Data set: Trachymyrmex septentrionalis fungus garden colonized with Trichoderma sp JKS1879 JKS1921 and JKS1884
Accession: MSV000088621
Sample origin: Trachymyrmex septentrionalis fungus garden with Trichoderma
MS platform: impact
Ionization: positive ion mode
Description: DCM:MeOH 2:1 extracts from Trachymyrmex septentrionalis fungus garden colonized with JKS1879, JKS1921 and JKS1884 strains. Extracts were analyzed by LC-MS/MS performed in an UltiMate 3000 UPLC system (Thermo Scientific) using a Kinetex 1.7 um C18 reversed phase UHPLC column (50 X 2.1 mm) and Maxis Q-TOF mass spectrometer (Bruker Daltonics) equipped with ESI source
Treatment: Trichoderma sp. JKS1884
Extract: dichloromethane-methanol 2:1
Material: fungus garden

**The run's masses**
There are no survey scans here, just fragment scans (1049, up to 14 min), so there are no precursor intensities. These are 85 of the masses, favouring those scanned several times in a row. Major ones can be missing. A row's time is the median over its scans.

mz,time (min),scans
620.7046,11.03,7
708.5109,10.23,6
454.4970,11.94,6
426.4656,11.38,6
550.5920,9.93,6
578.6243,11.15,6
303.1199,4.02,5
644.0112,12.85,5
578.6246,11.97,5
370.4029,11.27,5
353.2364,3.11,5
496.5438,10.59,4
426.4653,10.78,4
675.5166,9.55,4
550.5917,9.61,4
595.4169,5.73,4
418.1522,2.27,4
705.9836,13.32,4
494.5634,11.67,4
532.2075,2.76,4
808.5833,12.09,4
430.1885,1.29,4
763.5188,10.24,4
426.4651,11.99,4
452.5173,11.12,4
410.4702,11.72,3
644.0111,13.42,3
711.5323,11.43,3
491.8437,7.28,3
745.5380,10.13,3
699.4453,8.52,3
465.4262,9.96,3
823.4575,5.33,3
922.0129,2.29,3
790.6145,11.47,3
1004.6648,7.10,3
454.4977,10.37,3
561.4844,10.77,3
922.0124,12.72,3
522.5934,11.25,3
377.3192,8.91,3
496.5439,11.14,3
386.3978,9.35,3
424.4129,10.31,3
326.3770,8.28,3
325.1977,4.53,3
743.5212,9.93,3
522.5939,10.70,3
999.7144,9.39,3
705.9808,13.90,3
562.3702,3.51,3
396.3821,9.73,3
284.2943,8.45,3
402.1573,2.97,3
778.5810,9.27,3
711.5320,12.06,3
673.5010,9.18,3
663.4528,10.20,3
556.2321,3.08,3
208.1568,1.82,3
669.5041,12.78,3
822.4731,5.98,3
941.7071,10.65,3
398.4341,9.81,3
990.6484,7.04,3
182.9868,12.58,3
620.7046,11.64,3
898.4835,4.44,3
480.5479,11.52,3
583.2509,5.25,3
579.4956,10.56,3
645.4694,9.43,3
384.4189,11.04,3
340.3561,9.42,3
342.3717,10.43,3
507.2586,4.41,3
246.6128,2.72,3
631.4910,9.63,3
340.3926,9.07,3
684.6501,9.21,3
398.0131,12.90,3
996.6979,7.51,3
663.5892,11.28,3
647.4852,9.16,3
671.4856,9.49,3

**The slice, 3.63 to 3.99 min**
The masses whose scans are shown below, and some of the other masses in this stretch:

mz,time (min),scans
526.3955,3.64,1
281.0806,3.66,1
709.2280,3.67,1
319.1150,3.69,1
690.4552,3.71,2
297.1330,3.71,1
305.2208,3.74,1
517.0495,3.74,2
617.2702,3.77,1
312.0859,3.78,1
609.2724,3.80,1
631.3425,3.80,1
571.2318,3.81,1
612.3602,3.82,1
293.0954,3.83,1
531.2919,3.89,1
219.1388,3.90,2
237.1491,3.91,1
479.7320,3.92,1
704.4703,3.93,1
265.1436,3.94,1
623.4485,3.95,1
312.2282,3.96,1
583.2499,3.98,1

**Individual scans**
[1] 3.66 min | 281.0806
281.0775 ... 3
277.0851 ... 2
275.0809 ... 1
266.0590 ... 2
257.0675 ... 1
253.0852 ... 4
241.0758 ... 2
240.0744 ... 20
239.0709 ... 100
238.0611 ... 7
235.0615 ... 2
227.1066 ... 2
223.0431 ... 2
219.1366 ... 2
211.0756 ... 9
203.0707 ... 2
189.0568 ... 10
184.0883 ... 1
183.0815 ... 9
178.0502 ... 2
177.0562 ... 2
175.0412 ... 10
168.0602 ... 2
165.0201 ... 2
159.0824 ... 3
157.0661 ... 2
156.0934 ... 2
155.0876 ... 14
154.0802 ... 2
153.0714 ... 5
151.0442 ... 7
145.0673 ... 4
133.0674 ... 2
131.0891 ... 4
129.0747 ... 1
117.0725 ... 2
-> Tentative composition C17H13O4+. Estimated probability 0.80.

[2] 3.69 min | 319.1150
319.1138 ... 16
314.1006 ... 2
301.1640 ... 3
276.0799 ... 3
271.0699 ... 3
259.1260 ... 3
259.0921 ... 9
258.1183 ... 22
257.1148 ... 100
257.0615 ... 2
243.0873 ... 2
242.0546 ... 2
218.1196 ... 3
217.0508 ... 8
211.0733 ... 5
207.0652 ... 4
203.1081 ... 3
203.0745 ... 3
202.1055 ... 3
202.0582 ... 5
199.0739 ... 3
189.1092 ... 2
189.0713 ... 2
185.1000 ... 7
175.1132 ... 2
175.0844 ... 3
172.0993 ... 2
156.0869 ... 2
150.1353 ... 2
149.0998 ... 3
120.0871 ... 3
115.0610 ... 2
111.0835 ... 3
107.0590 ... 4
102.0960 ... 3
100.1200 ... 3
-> Tentative composition C15H20NaO6+. Estimated probability 0.85.

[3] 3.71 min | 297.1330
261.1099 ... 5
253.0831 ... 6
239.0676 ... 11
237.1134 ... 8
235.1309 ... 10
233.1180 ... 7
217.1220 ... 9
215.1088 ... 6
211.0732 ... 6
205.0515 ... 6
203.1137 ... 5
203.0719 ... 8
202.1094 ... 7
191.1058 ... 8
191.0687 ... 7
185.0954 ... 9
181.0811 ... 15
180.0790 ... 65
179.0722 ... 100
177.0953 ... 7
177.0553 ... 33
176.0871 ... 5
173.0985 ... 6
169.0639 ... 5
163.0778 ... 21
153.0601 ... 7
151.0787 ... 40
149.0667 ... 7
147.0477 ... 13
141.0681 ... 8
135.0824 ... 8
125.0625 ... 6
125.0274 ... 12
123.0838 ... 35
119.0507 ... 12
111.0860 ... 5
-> C15H21O6+; most likely C15H20O6 as [M+H]+. No structure assigned. Estimated probability 0.84.

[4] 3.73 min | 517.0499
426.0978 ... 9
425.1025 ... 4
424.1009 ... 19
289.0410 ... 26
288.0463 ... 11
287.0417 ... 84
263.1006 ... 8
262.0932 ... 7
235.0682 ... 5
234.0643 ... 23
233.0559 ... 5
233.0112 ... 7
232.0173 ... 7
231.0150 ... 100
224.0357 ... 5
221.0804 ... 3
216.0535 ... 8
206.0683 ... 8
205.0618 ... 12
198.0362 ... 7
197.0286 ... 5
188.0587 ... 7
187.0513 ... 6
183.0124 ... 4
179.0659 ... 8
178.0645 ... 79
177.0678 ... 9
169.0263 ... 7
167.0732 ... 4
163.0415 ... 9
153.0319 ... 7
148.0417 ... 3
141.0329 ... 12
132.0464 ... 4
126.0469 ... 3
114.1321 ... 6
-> C20H22ClN2O8S2+; most likely C20H21ClN2O8S2 as [M+H]+. No structure assigned. Estimated probability 0.82.
Chance of each structure for C20H21ClN2O8S2 [M+H]+: COc1ccc(C2SSC34CC5(O)C(Cl)C=CC(O)C5ON3C(=O)C2NC4=O)c(O)c1OC, p=0.41 | COc1cc(C2SSC34CC5(O)C(Cl)C=CC(O)C5ON3C(=O)C2NC4=O)cc(O)c1OC, p=0.07 | COc1cc(OC)c(O)c(C2SSC34CC5(O)C(Cl)C=CC(O)C5ON3C(=O)C2NC4=O)c1, p=0.06 | something else, p=0.46

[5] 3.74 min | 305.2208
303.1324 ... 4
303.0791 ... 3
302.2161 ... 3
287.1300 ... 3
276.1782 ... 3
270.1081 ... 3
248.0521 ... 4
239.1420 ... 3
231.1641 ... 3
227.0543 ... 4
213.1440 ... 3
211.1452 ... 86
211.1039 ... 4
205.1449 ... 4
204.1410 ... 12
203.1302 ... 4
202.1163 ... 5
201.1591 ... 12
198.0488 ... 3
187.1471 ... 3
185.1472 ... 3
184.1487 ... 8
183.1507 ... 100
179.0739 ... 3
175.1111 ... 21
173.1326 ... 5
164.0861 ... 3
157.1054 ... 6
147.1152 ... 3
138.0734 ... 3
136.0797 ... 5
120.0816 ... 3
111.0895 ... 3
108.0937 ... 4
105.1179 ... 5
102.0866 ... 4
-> Formula candidates: C18H29N2O2+, score 0.32. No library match.

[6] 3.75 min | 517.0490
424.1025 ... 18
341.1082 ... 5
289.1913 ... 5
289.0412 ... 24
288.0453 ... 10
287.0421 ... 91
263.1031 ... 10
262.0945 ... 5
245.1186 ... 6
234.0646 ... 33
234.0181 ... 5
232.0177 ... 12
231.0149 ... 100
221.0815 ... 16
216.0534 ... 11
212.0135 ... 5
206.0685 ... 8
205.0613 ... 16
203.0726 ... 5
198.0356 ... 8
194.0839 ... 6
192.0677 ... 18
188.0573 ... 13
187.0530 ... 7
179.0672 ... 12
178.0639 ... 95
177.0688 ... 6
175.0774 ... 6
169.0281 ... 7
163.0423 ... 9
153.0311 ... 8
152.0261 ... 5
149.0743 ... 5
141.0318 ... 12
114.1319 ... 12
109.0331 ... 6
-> C20H22ClN2O8S2+; most likely C20H21ClN2O8S2 as [M+H]+. No structure assigned. Estimated probability 0.82.
Chance of each structure for C20H21ClN2O8S2 [M+H]+: COc1ccc(C2SSC34CC5(O)C(Cl)C=CC(O)C5ON3C(=O)C2NC4=O)c(O)c1OC, p=0.41 | COc1cc(C2SSC34CC5(O)C(Cl)C=CC(O)C5ON3C(=O)C2NC4=O)cc(O)c1OC, p=0.07 | COc1cc(OC)c(O)c(C2SSC34CC5(O)C(Cl)C=CC(O)C5ON3C(=O)C2NC4=O)c1, p=0.06 | something else, p=0.46

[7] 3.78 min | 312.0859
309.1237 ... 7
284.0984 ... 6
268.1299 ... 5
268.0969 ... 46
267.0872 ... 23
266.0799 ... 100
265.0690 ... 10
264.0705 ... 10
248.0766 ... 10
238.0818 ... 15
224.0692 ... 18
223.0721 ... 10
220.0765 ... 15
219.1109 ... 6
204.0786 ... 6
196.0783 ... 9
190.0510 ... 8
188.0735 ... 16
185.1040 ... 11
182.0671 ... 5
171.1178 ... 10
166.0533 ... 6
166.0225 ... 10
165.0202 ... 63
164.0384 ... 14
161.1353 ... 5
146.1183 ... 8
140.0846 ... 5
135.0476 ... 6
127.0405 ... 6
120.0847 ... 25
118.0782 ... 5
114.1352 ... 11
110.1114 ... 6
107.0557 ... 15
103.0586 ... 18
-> Precursor loses CO2 to 268.0969. No confident formula. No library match.

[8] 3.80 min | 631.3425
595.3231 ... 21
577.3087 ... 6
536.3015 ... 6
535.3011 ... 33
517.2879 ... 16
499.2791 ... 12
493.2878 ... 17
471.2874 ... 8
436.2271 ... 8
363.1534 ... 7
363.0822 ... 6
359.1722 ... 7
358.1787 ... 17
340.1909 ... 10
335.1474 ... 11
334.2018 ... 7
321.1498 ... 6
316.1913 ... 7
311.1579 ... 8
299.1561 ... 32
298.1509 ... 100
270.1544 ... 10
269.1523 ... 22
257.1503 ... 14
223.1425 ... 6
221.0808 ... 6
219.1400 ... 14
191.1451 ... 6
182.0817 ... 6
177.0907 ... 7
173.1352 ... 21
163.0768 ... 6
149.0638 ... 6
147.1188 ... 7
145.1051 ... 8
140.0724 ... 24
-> Precursor loses 2 H2O to 595.3231. Low-mass fragments fit 147.1188 C11H15+, 140.0724 C7H10NO2+. No confident formula. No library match.

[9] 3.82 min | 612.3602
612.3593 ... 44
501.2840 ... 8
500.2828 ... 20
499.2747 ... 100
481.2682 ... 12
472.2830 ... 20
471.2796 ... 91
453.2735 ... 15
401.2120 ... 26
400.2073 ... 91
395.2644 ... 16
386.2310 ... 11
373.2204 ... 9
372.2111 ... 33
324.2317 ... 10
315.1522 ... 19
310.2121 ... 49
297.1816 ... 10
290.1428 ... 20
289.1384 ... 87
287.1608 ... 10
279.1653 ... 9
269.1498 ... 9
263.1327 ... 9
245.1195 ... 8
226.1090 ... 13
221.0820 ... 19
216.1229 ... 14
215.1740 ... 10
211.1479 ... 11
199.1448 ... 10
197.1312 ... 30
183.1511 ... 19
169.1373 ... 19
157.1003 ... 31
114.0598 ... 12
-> C29H50N5O9+; most likely C29H49N5O9 as [M+H]+. No structure assigned. Estimated probability 0.98.

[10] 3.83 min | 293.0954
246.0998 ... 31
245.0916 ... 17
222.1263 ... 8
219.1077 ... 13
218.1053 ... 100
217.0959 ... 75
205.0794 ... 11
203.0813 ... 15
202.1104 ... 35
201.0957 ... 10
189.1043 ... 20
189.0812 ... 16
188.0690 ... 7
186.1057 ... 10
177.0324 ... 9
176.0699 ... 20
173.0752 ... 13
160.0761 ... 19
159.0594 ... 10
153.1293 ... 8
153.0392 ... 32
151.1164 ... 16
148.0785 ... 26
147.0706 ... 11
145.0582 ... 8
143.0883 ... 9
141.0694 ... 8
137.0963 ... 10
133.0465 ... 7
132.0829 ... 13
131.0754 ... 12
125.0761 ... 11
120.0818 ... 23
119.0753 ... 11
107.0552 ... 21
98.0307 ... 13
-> C14H17N2O3S+; most likely C14H16N2O3S as [M+H]+. No structure assigned.

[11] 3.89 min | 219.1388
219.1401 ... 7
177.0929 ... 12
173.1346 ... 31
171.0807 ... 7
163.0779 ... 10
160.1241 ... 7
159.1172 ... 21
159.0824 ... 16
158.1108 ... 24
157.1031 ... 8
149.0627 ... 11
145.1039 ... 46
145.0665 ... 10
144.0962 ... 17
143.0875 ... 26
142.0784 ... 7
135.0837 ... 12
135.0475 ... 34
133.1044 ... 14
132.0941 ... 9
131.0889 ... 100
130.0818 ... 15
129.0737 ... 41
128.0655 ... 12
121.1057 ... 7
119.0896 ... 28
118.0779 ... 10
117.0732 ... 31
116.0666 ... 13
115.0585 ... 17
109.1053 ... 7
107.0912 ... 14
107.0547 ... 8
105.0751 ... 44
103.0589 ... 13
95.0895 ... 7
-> Precursor loses C3H6 to 177.0929, CH2O2 to 173.1346. C14H19O2+; most likely C14H18O2 as [M+H]+. No structure assigned. Much of the strong signal is not assigned to this ion.

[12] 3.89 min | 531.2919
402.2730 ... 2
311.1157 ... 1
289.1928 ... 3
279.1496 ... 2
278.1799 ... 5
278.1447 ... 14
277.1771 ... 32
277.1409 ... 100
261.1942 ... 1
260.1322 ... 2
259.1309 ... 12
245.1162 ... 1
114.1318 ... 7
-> Ion formula C28H44NaO8+; adduct and structure open. Estimated probability 0.99.

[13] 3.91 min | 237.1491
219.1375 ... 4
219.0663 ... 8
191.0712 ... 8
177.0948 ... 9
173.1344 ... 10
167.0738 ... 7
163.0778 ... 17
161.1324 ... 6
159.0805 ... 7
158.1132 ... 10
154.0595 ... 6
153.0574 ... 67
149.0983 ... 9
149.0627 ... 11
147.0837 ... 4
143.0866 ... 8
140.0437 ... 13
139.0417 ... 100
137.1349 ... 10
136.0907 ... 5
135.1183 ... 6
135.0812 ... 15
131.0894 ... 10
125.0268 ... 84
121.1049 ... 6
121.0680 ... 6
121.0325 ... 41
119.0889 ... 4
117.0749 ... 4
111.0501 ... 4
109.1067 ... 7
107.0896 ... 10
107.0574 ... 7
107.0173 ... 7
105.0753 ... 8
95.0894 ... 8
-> Tentative composition C14H21O3+. This ion alone may not settle the call. Much of the strong signal is not assigned to this ion.

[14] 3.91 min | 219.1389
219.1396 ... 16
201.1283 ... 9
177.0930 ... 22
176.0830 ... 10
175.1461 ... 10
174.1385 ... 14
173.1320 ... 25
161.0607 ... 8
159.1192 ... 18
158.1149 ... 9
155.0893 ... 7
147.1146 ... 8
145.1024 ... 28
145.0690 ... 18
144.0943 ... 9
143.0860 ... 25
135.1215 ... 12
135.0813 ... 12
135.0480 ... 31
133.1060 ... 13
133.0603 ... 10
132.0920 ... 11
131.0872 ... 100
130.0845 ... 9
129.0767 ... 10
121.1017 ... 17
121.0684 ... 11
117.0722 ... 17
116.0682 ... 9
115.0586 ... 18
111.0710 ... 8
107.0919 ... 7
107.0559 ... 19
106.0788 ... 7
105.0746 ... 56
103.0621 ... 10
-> Precursor loses C3H6 to 177.0930, C2H4O2 to 159.1192. C14H19O2+; most likely C14H18O2 as [M+H]+. No structure assigned.

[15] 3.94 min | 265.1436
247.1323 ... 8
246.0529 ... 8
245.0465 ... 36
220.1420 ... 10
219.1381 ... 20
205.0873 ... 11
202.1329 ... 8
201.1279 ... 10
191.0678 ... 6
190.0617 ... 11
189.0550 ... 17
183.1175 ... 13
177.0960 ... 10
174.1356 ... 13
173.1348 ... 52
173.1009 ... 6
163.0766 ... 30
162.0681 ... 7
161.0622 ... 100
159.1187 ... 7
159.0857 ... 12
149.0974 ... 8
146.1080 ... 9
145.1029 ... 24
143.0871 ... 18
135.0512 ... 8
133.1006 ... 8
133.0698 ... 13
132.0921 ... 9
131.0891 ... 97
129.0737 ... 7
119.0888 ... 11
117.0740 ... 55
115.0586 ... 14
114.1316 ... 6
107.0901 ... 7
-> C15H21O4+; most likely C15H20O4 as [M+H]+. No structure assigned. Much of the strong signal is not assigned to this ion.

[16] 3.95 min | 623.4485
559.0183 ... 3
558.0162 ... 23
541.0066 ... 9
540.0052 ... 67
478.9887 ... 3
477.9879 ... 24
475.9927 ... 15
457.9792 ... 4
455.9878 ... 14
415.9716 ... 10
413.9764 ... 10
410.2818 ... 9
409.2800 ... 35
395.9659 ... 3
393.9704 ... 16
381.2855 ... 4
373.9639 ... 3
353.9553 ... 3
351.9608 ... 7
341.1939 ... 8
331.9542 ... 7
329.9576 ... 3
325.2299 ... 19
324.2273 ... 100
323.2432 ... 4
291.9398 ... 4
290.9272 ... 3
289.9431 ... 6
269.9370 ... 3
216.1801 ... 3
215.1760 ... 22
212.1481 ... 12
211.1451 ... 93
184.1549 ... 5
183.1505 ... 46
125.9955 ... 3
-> Tentatively CCC(C)C(NC(=O)C1CCCN1)C(=O)NC(CC(C)C)C(=O)NC(C)(C)C(=O)N1CCCC1C(=O)NC(CO)CC(C)C or a related isomer (C32H58N6O6, [M+H]+). Estimated probability 0.50.
Chance of each structure for C32H58N6O6 [M+H]+: CCC(C)C(NC(=O)C1CCCN1)C(=O)NC(CC(C)C)C(=O)NC(C)(C)C(=O)N1CCCC1C(=O)NC(CO)CC(C)C, p=0.20 | something else, p=0.80

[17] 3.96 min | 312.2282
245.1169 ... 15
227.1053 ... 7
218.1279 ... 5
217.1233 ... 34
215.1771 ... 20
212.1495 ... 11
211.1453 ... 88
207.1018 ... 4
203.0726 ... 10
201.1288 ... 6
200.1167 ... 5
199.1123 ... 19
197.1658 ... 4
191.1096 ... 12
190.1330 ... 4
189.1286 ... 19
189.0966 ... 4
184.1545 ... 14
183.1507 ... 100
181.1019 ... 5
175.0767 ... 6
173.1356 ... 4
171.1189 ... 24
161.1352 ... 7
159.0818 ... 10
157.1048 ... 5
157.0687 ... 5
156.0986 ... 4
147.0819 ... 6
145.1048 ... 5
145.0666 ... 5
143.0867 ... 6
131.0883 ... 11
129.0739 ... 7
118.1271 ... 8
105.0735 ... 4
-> C16H30N3O3+; most likely C16H29N3O3 as [M+H]+. No structure assigned. Estimated probability 0.77.
Chance of each structure for C16H29N3O3 [M+H]+: CCC(C)C(NC(=O)C1CCCN1)C(=O)NC(C=O)C(C)C, p=0.08 | CC(C)CC(NC(=O)C1CCCN1)C(=O)NC(C=O)C(C)C (in silico), p=0.03 | something else, p=0.89

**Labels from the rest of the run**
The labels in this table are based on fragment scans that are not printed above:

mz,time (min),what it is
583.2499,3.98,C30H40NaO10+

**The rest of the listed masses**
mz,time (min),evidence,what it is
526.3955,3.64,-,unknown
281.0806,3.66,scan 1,tentatively C17H13O4+
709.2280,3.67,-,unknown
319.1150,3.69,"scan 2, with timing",probably [M+Na]+ of the molecule that gives 297.1330 (C15H20O6)
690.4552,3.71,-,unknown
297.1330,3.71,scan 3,probably C15H20O6 [M+H]+
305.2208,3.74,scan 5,unknown
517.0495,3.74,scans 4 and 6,probably C20H21ClN2O8S2 [M+H]+
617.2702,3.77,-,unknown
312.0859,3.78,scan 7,unknown
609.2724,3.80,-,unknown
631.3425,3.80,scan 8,unknown
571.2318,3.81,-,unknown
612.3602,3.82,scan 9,probably C29H49N5O9 [M+H]+
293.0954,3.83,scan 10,probably C14H16N2O3S [M+H]+
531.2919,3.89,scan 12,C28H44NaO8+
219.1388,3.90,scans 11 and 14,probably C14H18O2 [M+H]+ (the spectrum may be mixed)
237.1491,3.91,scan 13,tentatively C14H21O3+ (the spectrum may be mixed)
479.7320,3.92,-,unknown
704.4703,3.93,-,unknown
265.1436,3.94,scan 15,probably C15H20O4 [M+H]+ (the spectrum may be mixed)
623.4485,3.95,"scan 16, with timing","tentatively CCC(C)C(NC(=O)C1CCCN1)C(=O)NC(CC(C)C)C(=O)NC(C)(C)C(=O)N1CCCC1C(=O)NC(CO)CC(C)C or an isomer, C32H58N6O6 [M+H]+, though it may just be [2M+H]+ of the molecule that gives 312.2282 (C16H29N3O3)"
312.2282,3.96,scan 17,probably C16H29N3O3 [M+H]+

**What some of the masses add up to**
- At 3.71 min, 2 masses probably come from one molecule, C15H20O6: 297.1330 [M+H]+ and 319.1150 [M+Na]+.